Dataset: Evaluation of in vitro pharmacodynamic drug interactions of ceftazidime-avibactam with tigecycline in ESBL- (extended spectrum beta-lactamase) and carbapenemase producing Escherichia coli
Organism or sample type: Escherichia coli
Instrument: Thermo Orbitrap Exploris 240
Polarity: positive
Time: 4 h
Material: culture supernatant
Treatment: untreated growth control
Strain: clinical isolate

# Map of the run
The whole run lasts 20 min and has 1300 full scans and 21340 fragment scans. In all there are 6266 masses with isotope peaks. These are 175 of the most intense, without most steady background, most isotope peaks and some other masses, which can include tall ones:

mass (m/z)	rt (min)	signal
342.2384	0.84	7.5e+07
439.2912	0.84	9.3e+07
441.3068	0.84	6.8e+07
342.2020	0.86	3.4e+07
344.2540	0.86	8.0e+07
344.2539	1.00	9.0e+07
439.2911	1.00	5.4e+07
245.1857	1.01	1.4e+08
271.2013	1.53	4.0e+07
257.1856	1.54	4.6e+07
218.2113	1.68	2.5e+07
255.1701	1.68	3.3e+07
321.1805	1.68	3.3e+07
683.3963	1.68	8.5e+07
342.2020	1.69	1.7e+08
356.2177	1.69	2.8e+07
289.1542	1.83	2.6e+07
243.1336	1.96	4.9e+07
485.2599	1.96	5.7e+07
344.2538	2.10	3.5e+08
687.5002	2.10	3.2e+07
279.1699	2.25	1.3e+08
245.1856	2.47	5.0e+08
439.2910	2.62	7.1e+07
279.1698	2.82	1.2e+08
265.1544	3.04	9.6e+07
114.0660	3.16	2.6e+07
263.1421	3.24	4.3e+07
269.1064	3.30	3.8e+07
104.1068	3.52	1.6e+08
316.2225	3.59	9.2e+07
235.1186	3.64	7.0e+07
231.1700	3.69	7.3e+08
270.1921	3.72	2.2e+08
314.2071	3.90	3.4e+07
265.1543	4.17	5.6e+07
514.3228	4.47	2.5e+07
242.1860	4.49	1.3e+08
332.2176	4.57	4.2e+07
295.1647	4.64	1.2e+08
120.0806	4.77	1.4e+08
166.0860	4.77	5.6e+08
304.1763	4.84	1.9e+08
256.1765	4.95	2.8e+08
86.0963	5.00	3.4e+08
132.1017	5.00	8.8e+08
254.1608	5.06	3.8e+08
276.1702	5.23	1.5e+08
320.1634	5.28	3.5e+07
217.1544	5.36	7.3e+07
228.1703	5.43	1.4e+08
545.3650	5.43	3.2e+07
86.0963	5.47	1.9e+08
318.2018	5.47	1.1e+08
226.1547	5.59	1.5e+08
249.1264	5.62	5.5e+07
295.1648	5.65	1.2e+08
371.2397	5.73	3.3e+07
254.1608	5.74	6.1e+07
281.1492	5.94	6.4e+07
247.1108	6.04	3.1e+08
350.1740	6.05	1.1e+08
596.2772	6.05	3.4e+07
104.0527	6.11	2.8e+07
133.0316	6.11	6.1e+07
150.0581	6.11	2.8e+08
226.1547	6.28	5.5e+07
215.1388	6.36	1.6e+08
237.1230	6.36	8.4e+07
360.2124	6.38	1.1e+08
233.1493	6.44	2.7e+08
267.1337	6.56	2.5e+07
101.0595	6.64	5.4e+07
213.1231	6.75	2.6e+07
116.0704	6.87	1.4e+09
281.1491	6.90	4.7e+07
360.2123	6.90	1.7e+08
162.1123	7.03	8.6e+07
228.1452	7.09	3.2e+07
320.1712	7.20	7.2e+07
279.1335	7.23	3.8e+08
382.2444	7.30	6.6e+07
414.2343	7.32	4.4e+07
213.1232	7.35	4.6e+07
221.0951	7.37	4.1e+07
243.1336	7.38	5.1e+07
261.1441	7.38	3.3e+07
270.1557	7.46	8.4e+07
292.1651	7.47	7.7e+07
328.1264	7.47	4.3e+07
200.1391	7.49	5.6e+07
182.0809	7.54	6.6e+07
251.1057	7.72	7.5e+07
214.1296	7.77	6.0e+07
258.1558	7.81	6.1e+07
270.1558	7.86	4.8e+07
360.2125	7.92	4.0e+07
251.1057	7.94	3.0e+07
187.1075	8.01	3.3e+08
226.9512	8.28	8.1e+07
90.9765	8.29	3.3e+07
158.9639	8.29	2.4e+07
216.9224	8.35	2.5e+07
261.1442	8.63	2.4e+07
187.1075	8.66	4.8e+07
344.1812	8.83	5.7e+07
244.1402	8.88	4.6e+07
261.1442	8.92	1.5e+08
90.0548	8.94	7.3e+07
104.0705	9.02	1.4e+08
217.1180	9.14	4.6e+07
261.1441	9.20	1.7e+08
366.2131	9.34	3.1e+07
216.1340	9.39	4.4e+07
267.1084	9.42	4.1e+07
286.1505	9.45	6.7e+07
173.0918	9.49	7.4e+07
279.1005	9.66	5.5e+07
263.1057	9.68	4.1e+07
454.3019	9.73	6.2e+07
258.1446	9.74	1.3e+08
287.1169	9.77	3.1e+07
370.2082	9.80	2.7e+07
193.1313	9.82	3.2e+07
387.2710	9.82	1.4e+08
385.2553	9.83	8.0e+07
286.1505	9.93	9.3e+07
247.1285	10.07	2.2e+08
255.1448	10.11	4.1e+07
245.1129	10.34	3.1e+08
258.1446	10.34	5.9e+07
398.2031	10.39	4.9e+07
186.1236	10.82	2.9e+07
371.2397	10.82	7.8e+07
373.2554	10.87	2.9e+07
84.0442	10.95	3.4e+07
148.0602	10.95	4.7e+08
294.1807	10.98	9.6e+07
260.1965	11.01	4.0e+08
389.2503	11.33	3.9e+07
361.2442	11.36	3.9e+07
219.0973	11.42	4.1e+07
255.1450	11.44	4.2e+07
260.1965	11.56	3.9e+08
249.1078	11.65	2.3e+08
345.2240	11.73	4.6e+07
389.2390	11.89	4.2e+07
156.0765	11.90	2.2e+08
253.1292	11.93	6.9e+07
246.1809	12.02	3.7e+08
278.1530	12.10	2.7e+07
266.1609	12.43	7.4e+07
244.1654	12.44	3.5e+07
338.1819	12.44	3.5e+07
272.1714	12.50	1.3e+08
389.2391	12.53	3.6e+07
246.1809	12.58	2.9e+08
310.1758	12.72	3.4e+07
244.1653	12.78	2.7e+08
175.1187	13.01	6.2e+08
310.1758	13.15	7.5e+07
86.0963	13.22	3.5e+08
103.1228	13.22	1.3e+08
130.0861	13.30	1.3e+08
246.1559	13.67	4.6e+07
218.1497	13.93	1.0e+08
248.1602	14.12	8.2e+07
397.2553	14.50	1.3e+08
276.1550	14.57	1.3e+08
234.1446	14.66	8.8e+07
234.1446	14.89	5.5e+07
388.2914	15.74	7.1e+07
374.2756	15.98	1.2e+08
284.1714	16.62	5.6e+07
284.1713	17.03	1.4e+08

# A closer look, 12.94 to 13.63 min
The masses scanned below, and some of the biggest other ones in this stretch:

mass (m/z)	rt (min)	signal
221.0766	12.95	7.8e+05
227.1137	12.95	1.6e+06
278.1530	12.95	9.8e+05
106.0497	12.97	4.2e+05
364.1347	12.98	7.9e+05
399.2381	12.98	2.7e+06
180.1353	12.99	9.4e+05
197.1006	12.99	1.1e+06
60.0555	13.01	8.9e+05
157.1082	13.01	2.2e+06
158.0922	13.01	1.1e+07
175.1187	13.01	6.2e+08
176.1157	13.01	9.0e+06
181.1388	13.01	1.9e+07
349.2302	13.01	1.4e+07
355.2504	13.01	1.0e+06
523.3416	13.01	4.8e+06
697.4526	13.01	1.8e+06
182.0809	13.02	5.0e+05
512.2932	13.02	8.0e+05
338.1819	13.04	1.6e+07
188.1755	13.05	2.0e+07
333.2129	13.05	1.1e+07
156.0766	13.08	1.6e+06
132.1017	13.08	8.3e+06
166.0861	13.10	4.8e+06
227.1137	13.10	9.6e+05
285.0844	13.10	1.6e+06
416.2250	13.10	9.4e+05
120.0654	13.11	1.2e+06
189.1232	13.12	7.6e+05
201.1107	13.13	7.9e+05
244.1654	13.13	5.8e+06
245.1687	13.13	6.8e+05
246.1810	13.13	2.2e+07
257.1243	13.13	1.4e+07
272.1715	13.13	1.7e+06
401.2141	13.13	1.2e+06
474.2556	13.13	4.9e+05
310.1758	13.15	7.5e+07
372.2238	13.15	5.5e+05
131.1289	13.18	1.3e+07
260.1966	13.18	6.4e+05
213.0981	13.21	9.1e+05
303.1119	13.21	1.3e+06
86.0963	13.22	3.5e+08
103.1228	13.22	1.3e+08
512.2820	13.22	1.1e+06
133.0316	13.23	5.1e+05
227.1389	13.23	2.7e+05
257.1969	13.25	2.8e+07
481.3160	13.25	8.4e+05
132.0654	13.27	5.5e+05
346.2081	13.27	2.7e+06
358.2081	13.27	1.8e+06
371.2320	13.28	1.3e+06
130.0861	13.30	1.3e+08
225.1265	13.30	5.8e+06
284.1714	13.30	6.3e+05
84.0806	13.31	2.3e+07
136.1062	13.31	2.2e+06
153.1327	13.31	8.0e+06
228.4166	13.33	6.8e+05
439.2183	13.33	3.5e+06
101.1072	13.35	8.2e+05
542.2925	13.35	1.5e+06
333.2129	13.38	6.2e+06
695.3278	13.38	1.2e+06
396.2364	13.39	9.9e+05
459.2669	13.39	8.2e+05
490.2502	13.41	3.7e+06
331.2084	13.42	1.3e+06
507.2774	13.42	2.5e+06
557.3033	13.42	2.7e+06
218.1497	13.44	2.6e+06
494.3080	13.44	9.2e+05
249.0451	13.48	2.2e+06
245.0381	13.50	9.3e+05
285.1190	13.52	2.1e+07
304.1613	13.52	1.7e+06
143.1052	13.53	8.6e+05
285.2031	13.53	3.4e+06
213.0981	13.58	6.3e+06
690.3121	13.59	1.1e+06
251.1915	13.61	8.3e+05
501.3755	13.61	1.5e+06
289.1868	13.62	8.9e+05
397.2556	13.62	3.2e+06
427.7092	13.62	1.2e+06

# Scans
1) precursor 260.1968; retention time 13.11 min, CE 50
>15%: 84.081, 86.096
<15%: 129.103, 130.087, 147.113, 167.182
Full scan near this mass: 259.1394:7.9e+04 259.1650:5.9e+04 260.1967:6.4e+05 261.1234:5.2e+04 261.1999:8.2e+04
C12H25N3O3, seen as [M+H]+. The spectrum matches H-Lys-Leu-OH, CC(C)CC(NC(=O)C(N)CCCCN)C(=O)O (MSI level 2). The spectrum does not separate it from Lysyl-Isoleucine (CCC(C)C(NC(=O)C(N)CCCCN)C(=O)O).
Fragment ions: m/z 84.081 C5H10N+ loss of C7H16N2O3 | m/z 86.096 C5H12N+ loss of C7H14N2O3 | m/z 129.103 C6H13N2O+ loss of C6H13NO2 | m/z 130.087 C6H12NO2+ loss of C6H14N2O | m/z 147.113 C6H15N2O2+ loss of C6H11NO

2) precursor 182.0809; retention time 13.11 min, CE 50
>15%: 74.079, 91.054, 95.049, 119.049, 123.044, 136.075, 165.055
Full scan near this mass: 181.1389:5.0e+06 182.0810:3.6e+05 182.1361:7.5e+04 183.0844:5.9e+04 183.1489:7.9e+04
Level 2: Tyrosine | C9H11NO3 | [M+H]+ | NC(Cc1ccc(O)cc1)C(=O)O.
Fragment ions: m/z 91.054 C7H7+ loss of C2H5NO3 | m/z 95.049 C6H7O+ loss of C3H5NO2 | m/z 119.049 C8H7O+ loss of CH5NO2 | m/z 123.044 C7H7O2+ loss of C2H5NO | m/z 136.075 C8H10NO+ loss of CH2O2 | m/z 165.055 C9H9O3+ loss of NH3

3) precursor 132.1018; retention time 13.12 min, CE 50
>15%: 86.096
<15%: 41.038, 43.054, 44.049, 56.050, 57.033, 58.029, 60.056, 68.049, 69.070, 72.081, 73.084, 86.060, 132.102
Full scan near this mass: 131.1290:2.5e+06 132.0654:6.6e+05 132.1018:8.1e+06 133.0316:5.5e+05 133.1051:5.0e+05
Level 3: C6H13NO2 | [M+H]+ | Leucine or isomer | CC(C)CC(N)C(=O)O Ambiguous: Norleucine (CCCCC(N)C(=O)O) fits too.
Fragment ions: m/z 41.038 C3H5+ loss of C3H9NO2 | m/z 43.054 C3H7+ loss of C3H7NO2 | m/z 44.049 C2H6N+ loss of C4H8O2 | m/z 69.070 C5H9+ loss of CH5NO2 | m/z 86.096 C5H12N+ loss of CH2O2 | m/z 132.102 C6H14NO2+ precursor

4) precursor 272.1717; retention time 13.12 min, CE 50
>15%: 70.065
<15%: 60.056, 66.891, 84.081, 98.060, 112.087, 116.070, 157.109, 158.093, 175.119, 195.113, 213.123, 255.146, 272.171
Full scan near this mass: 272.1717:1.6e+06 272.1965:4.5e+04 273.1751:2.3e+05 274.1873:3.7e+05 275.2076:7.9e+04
Ion C11H22N5O3+, likely [M+H]+ of C11H21N5O3; structure open.
Fragment ions: m/z 70.065 C4H8N+ | m/z 98.060 C5H8NO+ loss of C6H14N4O2 | m/z 112.087 C5H10N3+ loss of C6H12N2O3 | m/z 116.070 C5H10NO2+ loss of C6H12N4O | m/z 175.119 C6H15N4O2+ loss of C5H7NO | m/z 213.123 C10H17N2O3+ loss of CH5N3 | m/z 255.146 C11H19N4O3+ loss of NH3 | m/z 272.171 C11H22N5O3+ precursor
Chance of each structure for C11H21N5O3 [M+H]+: NC(N)=NCCCC(N)C(=O)N1CCCC1C(=O)O (0.40) | Prolylarginine, N=C(N)NCCCC(NC(=O)C1CCCN1)C(=O)O (0.07) | something else (0.53)

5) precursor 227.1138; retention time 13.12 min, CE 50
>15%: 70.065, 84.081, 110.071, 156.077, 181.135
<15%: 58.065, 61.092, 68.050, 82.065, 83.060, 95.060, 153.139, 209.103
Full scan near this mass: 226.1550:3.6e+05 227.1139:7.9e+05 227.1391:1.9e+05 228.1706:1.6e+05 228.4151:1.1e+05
Ion C9H15N4O3+, likely [M+H]+ of C9H14N4O3; structure open.
Fragment ions: m/z 58.065 C3H8N+ loss of C6H7N3O3 | m/z 68.050 C4H6N+ loss of C5H9N3O3 | m/z 70.065 C4H8N+ loss of C5H7N3O3 | m/z 82.065 C5H8N+ loss of C4H7N3O3 | m/z 83.060 C4H7N2+ loss of C5H8N2O3 | m/z 84.081 C5H10N+ loss of C4H5N3O3 | m/z 95.060 C5H7N2+ loss of C4H8N2O3 | m/z 110.071 C5H8N3+ loss of C4H7NO3 | m/z 156.077 C6H10N3O2+ loss of C3H5NO | m/z 209.103 C9H13N4O2+ loss of H2O
Chance of each structure for C9H14N4O3 [M+H]+: Alanylhistidine, CC(N)C(=O)NC(Cc1cnc[nH]1)C(=O)O (0.45) | Carnosine, NCCC(=O)NC(Cc1cnc[nH]1)C(=O)O (0.04) | something else (0.51)

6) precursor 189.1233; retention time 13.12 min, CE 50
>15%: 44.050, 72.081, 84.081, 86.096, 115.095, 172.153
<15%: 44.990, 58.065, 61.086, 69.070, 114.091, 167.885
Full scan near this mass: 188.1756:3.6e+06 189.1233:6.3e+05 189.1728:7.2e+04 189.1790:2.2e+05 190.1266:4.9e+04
Ion formula C8H17N2O3+; adduct and structure open. Possibly formed in the source.
Fragment ions: m/z 44.050 C2H6N+ loss of C6H11NO3 | m/z 58.065 C3H8N+ loss of C5H9NO3 | m/z 69.070 C5H9+ loss of C3H8N2O3 | m/z 72.081 C4H10N+ loss of C4H7NO3 | m/z 84.081 C5H10N+ loss of C3H7NO3 | m/z 86.096 C5H12N+ loss of C3H5NO3 | m/z 114.091 C6H12NO+ loss of C2H5NO2

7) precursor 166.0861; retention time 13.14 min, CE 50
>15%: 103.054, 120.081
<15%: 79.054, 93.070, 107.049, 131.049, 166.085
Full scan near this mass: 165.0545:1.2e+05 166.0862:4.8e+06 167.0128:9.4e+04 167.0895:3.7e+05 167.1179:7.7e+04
Level 2: Phenylalanine | C9H11NO2 | [M+H]+ | NC(Cc1ccccc1)C(=O)O Regioisomers cannot be ruled out by MS2.
Fragment ions: m/z 79.054 C6H7+ loss of C3H5NO2 | m/z 93.070 C7H9+ loss of C2H3NO2 | m/z 103.054 C8H7+ loss of CH5NO2 | m/z 107.049 C7H7O+ loss of C2H5NO | m/z 120.081 C8H10N+ loss of CH2O2 | m/z 131.049 C9H7O+ loss of H2O + NH3 | m/z 166.085 C9H12NO2+ precursor

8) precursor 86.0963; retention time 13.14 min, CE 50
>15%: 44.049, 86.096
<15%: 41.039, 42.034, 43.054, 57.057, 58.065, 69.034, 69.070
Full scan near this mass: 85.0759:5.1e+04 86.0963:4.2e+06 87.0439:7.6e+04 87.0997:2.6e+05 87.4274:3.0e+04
Ion formula C5H12N+; adduct and structure open. Possibly formed in the source.
Fragment ions: m/z 41.039 C3H5+ loss of C2H7N | m/z 43.054 C3H7+ loss of C2H5N | m/z 44.049 C2H6N+ loss of C3H6 | m/z 69.070 C5H9+ loss of NH3 | m/z 86.096 C5H12N+ precursor

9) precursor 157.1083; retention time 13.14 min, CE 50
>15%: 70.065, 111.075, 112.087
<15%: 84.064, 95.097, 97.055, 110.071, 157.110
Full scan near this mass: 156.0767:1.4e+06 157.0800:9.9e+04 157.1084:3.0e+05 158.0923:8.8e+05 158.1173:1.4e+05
Ion formula C6H13N4O+; adduct and structure open.
Fragment ions: m/z 70.065 C4H8N+ loss of C2H5N3O | m/z 110.071 C5H8N3+ loss of CH5NO | m/z 112.087 C5H10N3+ loss of CH3NO | m/z 157.110 C6H13N4O+ precursor

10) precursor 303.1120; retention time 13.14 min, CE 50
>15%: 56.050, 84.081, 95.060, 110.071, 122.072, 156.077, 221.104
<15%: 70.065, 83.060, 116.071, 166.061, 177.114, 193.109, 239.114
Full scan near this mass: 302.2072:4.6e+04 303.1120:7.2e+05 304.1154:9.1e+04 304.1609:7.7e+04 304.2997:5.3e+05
Ion C11H19N4O4S+, likely [M+H]+ of C11H18N4O4S; structure open. Class: Carboxylic acids and derivatives.
Fragment ions: m/z 56.050 C3H6N+ | m/z 70.065 C4H8N+ | m/z 83.060 C4H7N2+ | m/z 84.081 C5H10N+ | m/z 95.060 C5H7N2+ | m/z 110.071 C5H8N3+ loss of C6H11NO4S | m/z 116.071 C5H10NO2+ loss of C6H9N3O2S | m/z 122.072 C6H8N3+ loss of C5H11NO4S | m/z 156.077 C6H10N3O2+ loss of C5H9NO2S | m/z 166.061 C7H8N3O2+ loss of C4H11NO2S | m/z 193.109 C9H13N4O+ loss of C2H6O3S | m/z 221.104 C10H13N4O2+ | m/z 239.114 C10H15N4O3+ loss of CH4OS
Chance of each structure for C11H18N4O4S [M+H]+: CS(=O)CCC(N)C(=O)NC(Cc1cnc[nH]1)C(=O)O (in silico) (0.22) | something else (0.78)

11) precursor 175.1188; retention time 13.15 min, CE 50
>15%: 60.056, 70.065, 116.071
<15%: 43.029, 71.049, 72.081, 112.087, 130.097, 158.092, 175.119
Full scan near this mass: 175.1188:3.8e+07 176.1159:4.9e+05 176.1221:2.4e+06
Putatively Arginine (C6H14N4O2, [M+H]+): N=C(N)NCCCC(N)C(=O)O.
Fragment ions: m/z 70.065 C4H8N+ loss of C2H7N3O2 | m/z 71.049 C4H7O+ loss of C2H8N4O | m/z 72.081 C4H10N+ loss of C2H5N3O2 | m/z 112.087 C5H10N3+ loss of CH5NO2 | m/z 116.071 C5H10NO2+ (piece *CCCC(N)C(=O)O) | m/z 130.097 C5H12N3O+ loss of CH3NO | m/z 158.092 C6H12N3O2+ loss of NH3 | m/z 175.119 C6H15N4O2+ precursor

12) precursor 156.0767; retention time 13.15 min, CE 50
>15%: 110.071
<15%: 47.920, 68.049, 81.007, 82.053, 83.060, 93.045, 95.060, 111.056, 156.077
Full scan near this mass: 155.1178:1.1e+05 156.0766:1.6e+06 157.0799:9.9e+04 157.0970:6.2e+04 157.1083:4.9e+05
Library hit: histidine; C6H9N3O2; [M+H]+; NC(Cc1cnc[nH]1)C(=O)O. Regioisomers cannot be ruled out by MS2.
Fragment ions: m/z 68.049 C4H6N+ loss of C2H4N2O2 | m/z 83.060 C4H7N2+ (piece *Cc1cnc[nH]1) | m/z 93.045 C5H5N2+ loss of CH5NO2 | m/z 95.060 C5H7N2+ loss of CH3NO2 | m/z 110.071 C5H8N3+ histidine immonium | m/z 111.056 C5H7N2O+ loss of CH3NO | m/z 156.077 C6H10N3O2+ precursor

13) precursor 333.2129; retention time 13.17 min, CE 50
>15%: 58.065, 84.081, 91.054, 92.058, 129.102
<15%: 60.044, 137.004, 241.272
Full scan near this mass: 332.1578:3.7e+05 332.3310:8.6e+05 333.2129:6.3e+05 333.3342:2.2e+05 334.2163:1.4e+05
Tentatively Ser-Lys-Val, CC(C)C(NC(=O)C(CCCCN)NC(=O)C(N)CO)C(=O)O or a related isomer (C14H28N4O5, [M+H]+).
Fragment ions: m/z 58.065 C3H8N+ | m/z 60.044 C2H6NO+ | m/z 84.081 C5H10N+ | m/z 91.054 C7H7+ | m/z 129.102 C6H13N2O+

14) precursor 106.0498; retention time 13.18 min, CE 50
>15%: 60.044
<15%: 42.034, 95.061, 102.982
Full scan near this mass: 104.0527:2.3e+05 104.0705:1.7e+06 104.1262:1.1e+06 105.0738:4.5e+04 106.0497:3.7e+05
Ion C3H8NO3+, likely [M+H]+ of C3H7NO3; structure open.
Fragment ions: m/z 42.034 C2H4N+ loss of CH2O2 + H2O | m/z 60.044 C2H6NO+ loss of CH2O2
Chance of each structure for C3H7NO3 [M+H]+: SERINE, NC(CO)C(=O)O (0.43) | something else (0.57)

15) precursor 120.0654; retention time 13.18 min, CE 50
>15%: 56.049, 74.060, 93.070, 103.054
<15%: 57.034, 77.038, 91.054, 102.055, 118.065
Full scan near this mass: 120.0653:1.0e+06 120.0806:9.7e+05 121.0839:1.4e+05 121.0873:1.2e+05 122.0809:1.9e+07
Ion formula C4H10NO3+; adduct and structure open.

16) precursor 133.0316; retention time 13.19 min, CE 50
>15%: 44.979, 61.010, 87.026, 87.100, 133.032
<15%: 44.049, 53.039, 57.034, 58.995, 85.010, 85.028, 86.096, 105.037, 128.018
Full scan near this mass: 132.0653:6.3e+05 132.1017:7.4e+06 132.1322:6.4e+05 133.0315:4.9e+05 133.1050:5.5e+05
Ion C5H9O2S+, likely [M+H]+ of C5H8O2S; structure open. The spectrum may be mixed.
Fragment ions: m/z 44.979 CHS+ loss of C4H8O2 | m/z 53.039 C4H5+ loss of CH4O2S | m/z 57.034 C3H5O+ loss of C2H4OS | m/z 58.995 C2H3S+ loss of C3H6O2 | m/z 61.010 C2H5S+ loss of C3H4O2 | m/z 85.010 C4H5S+ loss of CH4O2 | m/z 85.028 C4H5O2+ loss of CH4S | m/z 87.026 C4H7S+ loss of CH2O2 | m/z 105.037 C4H9OS+ loss of CO | m/z 133.032 C5H9O2S+ precursor
Chance of each structure for C5H8O2S [M+H]+: 3-methylsulfanyloxolan-2-one, CSC1CCOC1=O (0.19) | something else (0.81)

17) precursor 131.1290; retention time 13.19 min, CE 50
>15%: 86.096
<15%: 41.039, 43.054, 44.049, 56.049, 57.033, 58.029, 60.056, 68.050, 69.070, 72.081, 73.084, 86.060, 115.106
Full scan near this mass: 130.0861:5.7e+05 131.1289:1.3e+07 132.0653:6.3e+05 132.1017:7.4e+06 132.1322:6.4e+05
Ion C5H15N4+, likely [M+H]+ of C5H14N4; structure open.

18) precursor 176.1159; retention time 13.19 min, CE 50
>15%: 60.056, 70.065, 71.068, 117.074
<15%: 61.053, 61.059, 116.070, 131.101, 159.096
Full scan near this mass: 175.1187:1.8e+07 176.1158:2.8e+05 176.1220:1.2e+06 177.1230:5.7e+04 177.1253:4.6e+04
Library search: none. No formula scored well. By mass alone: 116.070 C5H10NO2+, 70.065 C4H8N+. The spectrum may be mixed.

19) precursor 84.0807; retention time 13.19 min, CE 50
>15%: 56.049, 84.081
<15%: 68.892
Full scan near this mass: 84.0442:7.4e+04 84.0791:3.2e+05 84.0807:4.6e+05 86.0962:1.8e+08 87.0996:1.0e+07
Ion C5H10N+, likely [M+H]+ of C5H9N; structure open. A better scan would help confirm this.
Fragment ions: m/z 56.049 C3H6N+ loss of C2H4 | m/z 84.081 C5H10N+ precursor
Chance of each structure for C5H9N [M+H]+: Pentanenitrile, CCCCC#N (0.35) | 2-Methylbutyronitrile, CCC(C)C#N (0.07) | 2-ethyl-3-methyl-2H-azirine, CCC1N=C1C (0.05) | something else (0.53)

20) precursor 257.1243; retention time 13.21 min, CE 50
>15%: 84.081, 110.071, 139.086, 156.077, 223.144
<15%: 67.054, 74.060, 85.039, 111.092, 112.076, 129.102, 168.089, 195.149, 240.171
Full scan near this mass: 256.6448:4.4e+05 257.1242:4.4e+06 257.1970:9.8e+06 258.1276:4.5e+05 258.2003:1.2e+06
Ion C10H17N4O4+, likely [M+H]+ of C10H16N4O4; structure open. Class: Carboxylic acids and derivatives. A better scan would help confirm this. The spectrum may be mixed.
Fragment ions: m/z 67.054 C5H7+ loss of C5H10N4O4 | m/z 74.060 C3H8NO+ loss of C7H9N3O3 | m/z 84.081 C5H10N+ loss of C5H7N3O4 | m/z 85.039 C3H5N2O+ loss of C7H12N2O3 | m/z 110.071 C5H8N3+ loss of C5H9NO4 | m/z 111.092 C6H11N2+ loss of C4H6N2O4 | m/z 129.102 C6H13N2O+ loss of C4H4N2O3 | m/z 139.086 C7H11N2O+ loss of C3H6N2O3 | m/z 156.077 C6H10N3O2+ loss of C4H7NO2
Chance of each structure for C10H16N4O4 [M+H]+: Thr-His, CC(O)C(N)C(=O)NC(Cc1cnc[nH]1)C(=O)O (0.21) | something else (0.79)

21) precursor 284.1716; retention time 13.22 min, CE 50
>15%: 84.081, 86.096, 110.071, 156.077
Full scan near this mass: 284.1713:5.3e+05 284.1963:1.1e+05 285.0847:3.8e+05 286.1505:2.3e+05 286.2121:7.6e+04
Likely lysylhistidine, NCCCCC(N)C(=O)NC(Cc1cnc[nH]1)C(=O)O or a close isomer (C12H21N5O3, [M+H]+).
Fragment ions: m/z 84.081 C5H10N+ | m/z 86.096 C5H12N+ loss of C7H10N4O3 | m/z 110.071 C5H8N3+ loss of C7H14N2O3 | m/z 156.077 C6H10N3O2+ loss of C6H12N2O

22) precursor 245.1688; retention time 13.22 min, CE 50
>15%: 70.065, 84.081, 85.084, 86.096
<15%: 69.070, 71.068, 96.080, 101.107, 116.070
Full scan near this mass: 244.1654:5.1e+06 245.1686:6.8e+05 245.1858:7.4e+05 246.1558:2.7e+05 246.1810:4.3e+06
Ion C11H22N3O3+, likely [M+H]+ of C11H21N3O3; structure open. The selected precursor is its M+1 isotope peak. The spectrum may be mixed.

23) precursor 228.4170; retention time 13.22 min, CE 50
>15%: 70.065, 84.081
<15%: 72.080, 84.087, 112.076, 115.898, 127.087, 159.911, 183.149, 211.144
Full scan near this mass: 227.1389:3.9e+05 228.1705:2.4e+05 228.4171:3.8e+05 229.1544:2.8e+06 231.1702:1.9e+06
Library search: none. No formula scored well.

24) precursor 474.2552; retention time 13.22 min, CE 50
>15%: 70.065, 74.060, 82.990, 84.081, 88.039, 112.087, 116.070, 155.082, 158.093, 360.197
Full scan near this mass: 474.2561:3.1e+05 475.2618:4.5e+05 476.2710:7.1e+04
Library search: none. No formula scored well. By mass alone: 116.070 C5H10NO2+, 112.087 C5H10N3+, 88.039 C3H6NO2+, 84.081 C5H10N+, 74.060 C3H8NO+, 70.065 C4H8N+.

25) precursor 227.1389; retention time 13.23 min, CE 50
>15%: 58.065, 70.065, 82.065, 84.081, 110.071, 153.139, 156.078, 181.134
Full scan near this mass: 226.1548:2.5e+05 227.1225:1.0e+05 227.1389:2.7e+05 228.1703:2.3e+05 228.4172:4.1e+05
Ion C11H19N2O3+, likely [M+H]+ of C11H18N2O3; structure open.
Fragment ions: m/z 58.065 C3H8N+ loss of C8H11NO3 | m/z 70.065 C4H8N+ loss of C7H11NO3 | m/z 82.065 C5H8N+ loss of C6H11NO3 | m/z 84.081 C5H10N+ loss of C6H9NO3 | m/z 153.139 C9H17N2+ loss of C2H2O3 | m/z 181.134 C10H17N2O+ loss of CH2O2

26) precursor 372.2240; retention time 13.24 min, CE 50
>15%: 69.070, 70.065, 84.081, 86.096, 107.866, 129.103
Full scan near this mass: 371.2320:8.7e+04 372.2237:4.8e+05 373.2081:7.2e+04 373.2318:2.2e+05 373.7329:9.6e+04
Best ion formula, uncertain: C16H30N5O5+.
Fragment ions: m/z 69.070 C5H9+ | m/z 70.065 C4H8N+ | m/z 84.081 C5H10N+ | m/z 86.096 C5H12N+ | m/z 129.103 C6H13N2O+

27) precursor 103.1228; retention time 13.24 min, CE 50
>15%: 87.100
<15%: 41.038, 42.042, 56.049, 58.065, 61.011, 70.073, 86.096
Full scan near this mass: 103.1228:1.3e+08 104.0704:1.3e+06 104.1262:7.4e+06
Ion C5H15N2+, likely [M+H]+ of C5H14N2; structure open. Much of the strong signal is not assigned to this ion.

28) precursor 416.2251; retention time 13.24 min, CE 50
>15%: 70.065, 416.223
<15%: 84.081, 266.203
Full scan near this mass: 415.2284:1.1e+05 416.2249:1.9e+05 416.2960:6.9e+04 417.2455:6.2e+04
Ion C16H30N7O6+, likely [M+H]+ of C16H29N7O6; structure open. A better scan would help confirm this.
Fragment ions: m/z 70.065 C4H8N+ | m/z 84.081 C5H10N+ | m/z 416.223 C16H30N7O6+ precursor

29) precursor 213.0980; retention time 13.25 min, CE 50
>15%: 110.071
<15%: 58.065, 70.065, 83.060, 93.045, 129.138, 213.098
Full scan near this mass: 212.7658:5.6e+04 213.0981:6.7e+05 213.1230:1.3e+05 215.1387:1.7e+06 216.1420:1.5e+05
Likely Histidylglycine, NC(Cc1c[nH]cn1)C(=O)NCC(=O)O or a close isomer (C8H12N4O3, [M+H]+). Class: Carboxylic acids and derivatives.
Fragment ions: m/z 83.060 C4H7N2+ loss of C4H6N2O3 | m/z 93.045 C5H5N2+ loss of C3H8N2O3 | m/z 110.071 C5H8N3+ loss of C3H5NO3 | m/z 213.098 C8H13N4O3+ precursor

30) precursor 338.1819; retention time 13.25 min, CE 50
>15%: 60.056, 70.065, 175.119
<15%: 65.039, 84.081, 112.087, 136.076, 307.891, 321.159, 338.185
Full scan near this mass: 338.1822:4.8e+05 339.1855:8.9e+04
Tentatively Arginyltyrosine, N=C(N)NCCCC(N)C(=O)NC(Cc1ccc(O)cc1)C(=O)O or a related isomer (C15H23N5O4, [M+H]+).
Fragment ions: m/z 65.039 C5H5+ | m/z 70.065 C4H8N+ | m/z 84.081 C5H10N+ | m/z 112.087 C5H10N3+ | m/z 136.076 C8H10NO+ | m/z 175.119 C6H15N4O2+ loss of C9H9NO2 | m/z 338.185 C15H24N5O4+ precursor
Chance of each structure for C15H23N5O4 [M+H]+: Arginyltyrosine, N=C(N)NCCCC(N)C(=O)NC(Cc1ccc(O)cc1)C(=O)O (0.17) | Kyotorphin, N=C(N)NCCCC(NC(=O)C(N)Cc1ccc(O)cc1)C(=O)O (0.10) | something else (0.73)

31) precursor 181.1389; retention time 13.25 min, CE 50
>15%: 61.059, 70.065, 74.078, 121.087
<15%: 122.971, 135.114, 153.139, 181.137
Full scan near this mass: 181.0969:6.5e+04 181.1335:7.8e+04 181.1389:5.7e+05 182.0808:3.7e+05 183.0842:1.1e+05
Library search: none. No formula scored well.

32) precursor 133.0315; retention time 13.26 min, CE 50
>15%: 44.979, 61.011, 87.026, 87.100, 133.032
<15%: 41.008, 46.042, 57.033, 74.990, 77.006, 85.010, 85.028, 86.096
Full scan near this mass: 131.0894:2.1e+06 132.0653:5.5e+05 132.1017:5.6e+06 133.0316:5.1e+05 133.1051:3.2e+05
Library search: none. No formula scored well. Precursor loses CH2O2 to 87.026, CH4S to 85.028. By mass alone: 85.028 C4H5O2+, 57.033 C3H5O+.

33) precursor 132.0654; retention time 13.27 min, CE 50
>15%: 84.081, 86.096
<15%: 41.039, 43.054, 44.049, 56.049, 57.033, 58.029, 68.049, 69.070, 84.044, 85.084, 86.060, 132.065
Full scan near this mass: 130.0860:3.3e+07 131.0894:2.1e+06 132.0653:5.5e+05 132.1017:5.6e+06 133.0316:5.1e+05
Ion C5H10NO3+, likely [M+H]+ of C5H9NO3; structure open. Much of the strong signal is not assigned to this ion. The spectrum may be mixed.

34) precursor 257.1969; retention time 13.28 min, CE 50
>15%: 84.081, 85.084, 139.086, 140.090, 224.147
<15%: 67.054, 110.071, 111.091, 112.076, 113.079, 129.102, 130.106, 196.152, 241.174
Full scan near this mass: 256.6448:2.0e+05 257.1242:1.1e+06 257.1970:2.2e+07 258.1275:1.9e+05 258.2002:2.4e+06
Ion formula C12H25N4O2+; adduct and structure open. This ion alone may not settle the call. Much of the strong signal is not assigned to this ion.

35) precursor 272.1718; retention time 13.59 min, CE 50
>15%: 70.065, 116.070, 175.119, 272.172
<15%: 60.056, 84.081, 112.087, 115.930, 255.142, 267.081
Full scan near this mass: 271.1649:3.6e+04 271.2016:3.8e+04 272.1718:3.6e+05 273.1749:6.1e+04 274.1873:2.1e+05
Ion C11H22N5O3+, likely [M+H]+ of C11H21N5O3; structure open. Class: Carboxylic acids and derivatives.
Fragment ions: m/z 70.065 C4H8N+ | m/z 84.081 C5H10N+ loss of C6H12N4O3 | m/z 112.087 C5H10N3+ loss of C6H12N2O3 | m/z 116.070 C5H10NO2+ loss of C6H12N4O | m/z 175.119 C6H15N4O2+ loss of C5H7NO | m/z 272.172 C11H22N5O3+ precursor
Chance of each structure for C11H21N5O3 [M+H]+: NC(N)=NCCCC(N)C(=O)N1CCCC1C(=O)O (0.40) | Prolylarginine, N=C(N)NCCCC(NC(=O)C1CCCN1)C(=O)O (0.07) | something else (0.53)

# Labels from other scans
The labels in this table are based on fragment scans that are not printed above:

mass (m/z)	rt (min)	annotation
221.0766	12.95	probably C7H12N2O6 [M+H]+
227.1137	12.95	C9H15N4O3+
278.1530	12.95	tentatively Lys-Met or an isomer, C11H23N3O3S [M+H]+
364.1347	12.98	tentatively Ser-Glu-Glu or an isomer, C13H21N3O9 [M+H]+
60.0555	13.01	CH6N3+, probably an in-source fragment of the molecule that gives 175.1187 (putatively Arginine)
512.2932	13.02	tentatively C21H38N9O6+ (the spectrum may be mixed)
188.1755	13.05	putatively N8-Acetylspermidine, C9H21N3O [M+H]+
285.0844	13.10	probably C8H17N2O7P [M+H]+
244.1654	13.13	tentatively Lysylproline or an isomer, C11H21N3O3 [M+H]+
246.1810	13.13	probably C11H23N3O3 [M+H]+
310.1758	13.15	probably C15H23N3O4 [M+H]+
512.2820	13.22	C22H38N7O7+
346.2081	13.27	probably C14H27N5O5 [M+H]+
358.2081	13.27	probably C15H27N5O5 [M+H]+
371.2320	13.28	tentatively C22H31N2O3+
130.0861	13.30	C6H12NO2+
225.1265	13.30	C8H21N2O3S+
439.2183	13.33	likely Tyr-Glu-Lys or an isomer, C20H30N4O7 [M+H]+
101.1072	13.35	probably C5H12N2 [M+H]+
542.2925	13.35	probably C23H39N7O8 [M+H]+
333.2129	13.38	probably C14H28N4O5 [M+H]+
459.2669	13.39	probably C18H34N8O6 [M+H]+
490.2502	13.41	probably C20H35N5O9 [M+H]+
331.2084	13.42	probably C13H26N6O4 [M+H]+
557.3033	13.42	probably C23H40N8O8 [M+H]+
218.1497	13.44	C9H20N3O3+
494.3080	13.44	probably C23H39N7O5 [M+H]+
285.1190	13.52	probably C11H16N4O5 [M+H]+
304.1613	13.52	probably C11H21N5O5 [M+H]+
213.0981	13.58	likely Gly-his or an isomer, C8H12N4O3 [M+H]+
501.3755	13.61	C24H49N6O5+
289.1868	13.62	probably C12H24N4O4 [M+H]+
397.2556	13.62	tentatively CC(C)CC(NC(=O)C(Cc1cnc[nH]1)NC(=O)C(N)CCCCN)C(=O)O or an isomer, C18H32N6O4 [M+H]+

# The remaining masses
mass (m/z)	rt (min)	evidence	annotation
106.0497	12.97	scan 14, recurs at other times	probably C3H7NO3 [M+H]+ (perhaps background, or a peak's tail)
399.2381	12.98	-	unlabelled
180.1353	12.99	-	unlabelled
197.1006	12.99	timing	probably [M+Na]+ of the molecule that gives 175.1187 (putatively Arginine)
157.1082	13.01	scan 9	C6H13N4O+
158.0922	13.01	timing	probably [M+H-NH3]+ of the molecule that gives 175.1187 (putatively Arginine)
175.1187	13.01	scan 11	putatively Arginine, C6H14N4O2 [M+H]+
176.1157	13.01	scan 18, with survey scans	probably an isotope peak of 175.1187
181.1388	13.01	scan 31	unlabelled
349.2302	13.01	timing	probably [2M+H]+ of the molecule that gives 175.1187 (putatively Arginine)
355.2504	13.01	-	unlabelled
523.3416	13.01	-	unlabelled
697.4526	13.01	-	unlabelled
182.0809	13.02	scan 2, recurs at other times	putatively Tyrosine, C9H11NO3 [M+H]+ (perhaps background, or a peak's tail)
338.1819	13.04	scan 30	tentatively Arginyltyrosine or an isomer, C15H23N5O4 [M+H]+
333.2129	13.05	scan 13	tentatively Ser-Lys-Val or an isomer, C14H28N4O5 [M+H]+
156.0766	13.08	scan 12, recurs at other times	putatively histidine, C6H9N3O2 [M+H]+ (perhaps background, or a peak's tail)
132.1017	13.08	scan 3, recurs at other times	tentatively Leucine or an isomer, C6H13NO2 [M+H]+ (perhaps background, or a peak's tail)
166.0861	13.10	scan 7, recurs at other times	putatively Phenylalanine, C9H11NO2 [M+H]+ (perhaps background, or a peak's tail)
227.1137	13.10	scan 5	probably C9H14N4O3 [M+H]+
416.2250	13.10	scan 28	probably C16H29N7O6 [M+H]+
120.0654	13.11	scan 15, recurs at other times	probably C4H10NO3+ (perhaps background, or a peak's tail)
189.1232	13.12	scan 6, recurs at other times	C8H17N2O3+ (perhaps background, or a peak's tail)
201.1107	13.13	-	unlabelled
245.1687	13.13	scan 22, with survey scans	probably an isotope peak of 244.1654
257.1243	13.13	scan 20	probably C10H16N4O4 [M+H]+ (the spectrum may be mixed)
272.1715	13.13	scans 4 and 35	probably C11H21N5O3 [M+H]+
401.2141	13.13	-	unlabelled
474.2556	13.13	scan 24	unlabelled
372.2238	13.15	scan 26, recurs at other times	tentatively C16H30N5O5+ (perhaps background, or a peak's tail)
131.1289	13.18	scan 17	probably C5H14N4 [M+H]+
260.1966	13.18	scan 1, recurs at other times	putatively H-Lys-Leu-OH or an isomer, C12H25N3O3 [M+H]+ (perhaps background, or a peak's tail)
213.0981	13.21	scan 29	likely Histidylglycine or an isomer, C8H12N4O3 [M+H]+
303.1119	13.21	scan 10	probably C11H18N4O4S [M+H]+
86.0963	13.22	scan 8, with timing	probably [M+H-NH3]+ of the molecule that gives 103.1228 (C5H14N2)
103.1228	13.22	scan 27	probably C5H14N2 [M+H]+ (the spectrum may be mixed)
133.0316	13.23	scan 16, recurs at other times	probably C5H8O2S [M+H]+ (the spectrum may be mixed) (perhaps background, or a peak's tail)
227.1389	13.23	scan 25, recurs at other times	probably C11H18N2O3 [M+H]+ (perhaps background, or a peak's tail)
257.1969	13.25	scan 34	probably C12H25N4O2+ (the spectrum may be mixed)
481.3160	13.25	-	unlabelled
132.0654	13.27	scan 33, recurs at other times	probably C5H9NO3 [M+H]+ (the spectrum may be mixed) (perhaps background, or a peak's tail)
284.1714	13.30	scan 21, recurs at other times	likely lysylhistidine or an isomer, C12H21N5O3 [M+H]+ (perhaps background, or a peak's tail)
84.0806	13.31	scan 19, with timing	probably [M+H-NH3]+ of the molecule that gives 101.1072 (C5H12N2)
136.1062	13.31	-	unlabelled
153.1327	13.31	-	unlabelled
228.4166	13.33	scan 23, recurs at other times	unlabelled (perhaps background, or a peak's tail)
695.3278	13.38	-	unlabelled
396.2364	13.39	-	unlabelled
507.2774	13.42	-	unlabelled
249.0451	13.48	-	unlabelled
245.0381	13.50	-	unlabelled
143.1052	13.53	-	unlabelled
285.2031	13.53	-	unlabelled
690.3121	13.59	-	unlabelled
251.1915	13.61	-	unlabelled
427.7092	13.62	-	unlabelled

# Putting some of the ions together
- At 13.01 min, 5 masses probably come from one molecule, putatively Arginine (C6H14N4O2): 175.1187 [M+H]+, 197.1006 [M+Na]+, 349.2302 [2M+H]+, 158.0922 [M+H-NH3]+ and 60.0555 fragment.
- At 13.22 min, 2 masses probably come from one molecule, C5H14N2: 103.1228 [M+H]+ and 86.0963 [M+H-NH3]+.
- At 13.35 min, 2 masses probably come from one molecule, C5H12N2: 101.1072 [M+H]+ and 84.0806 [M+H-NH3]+.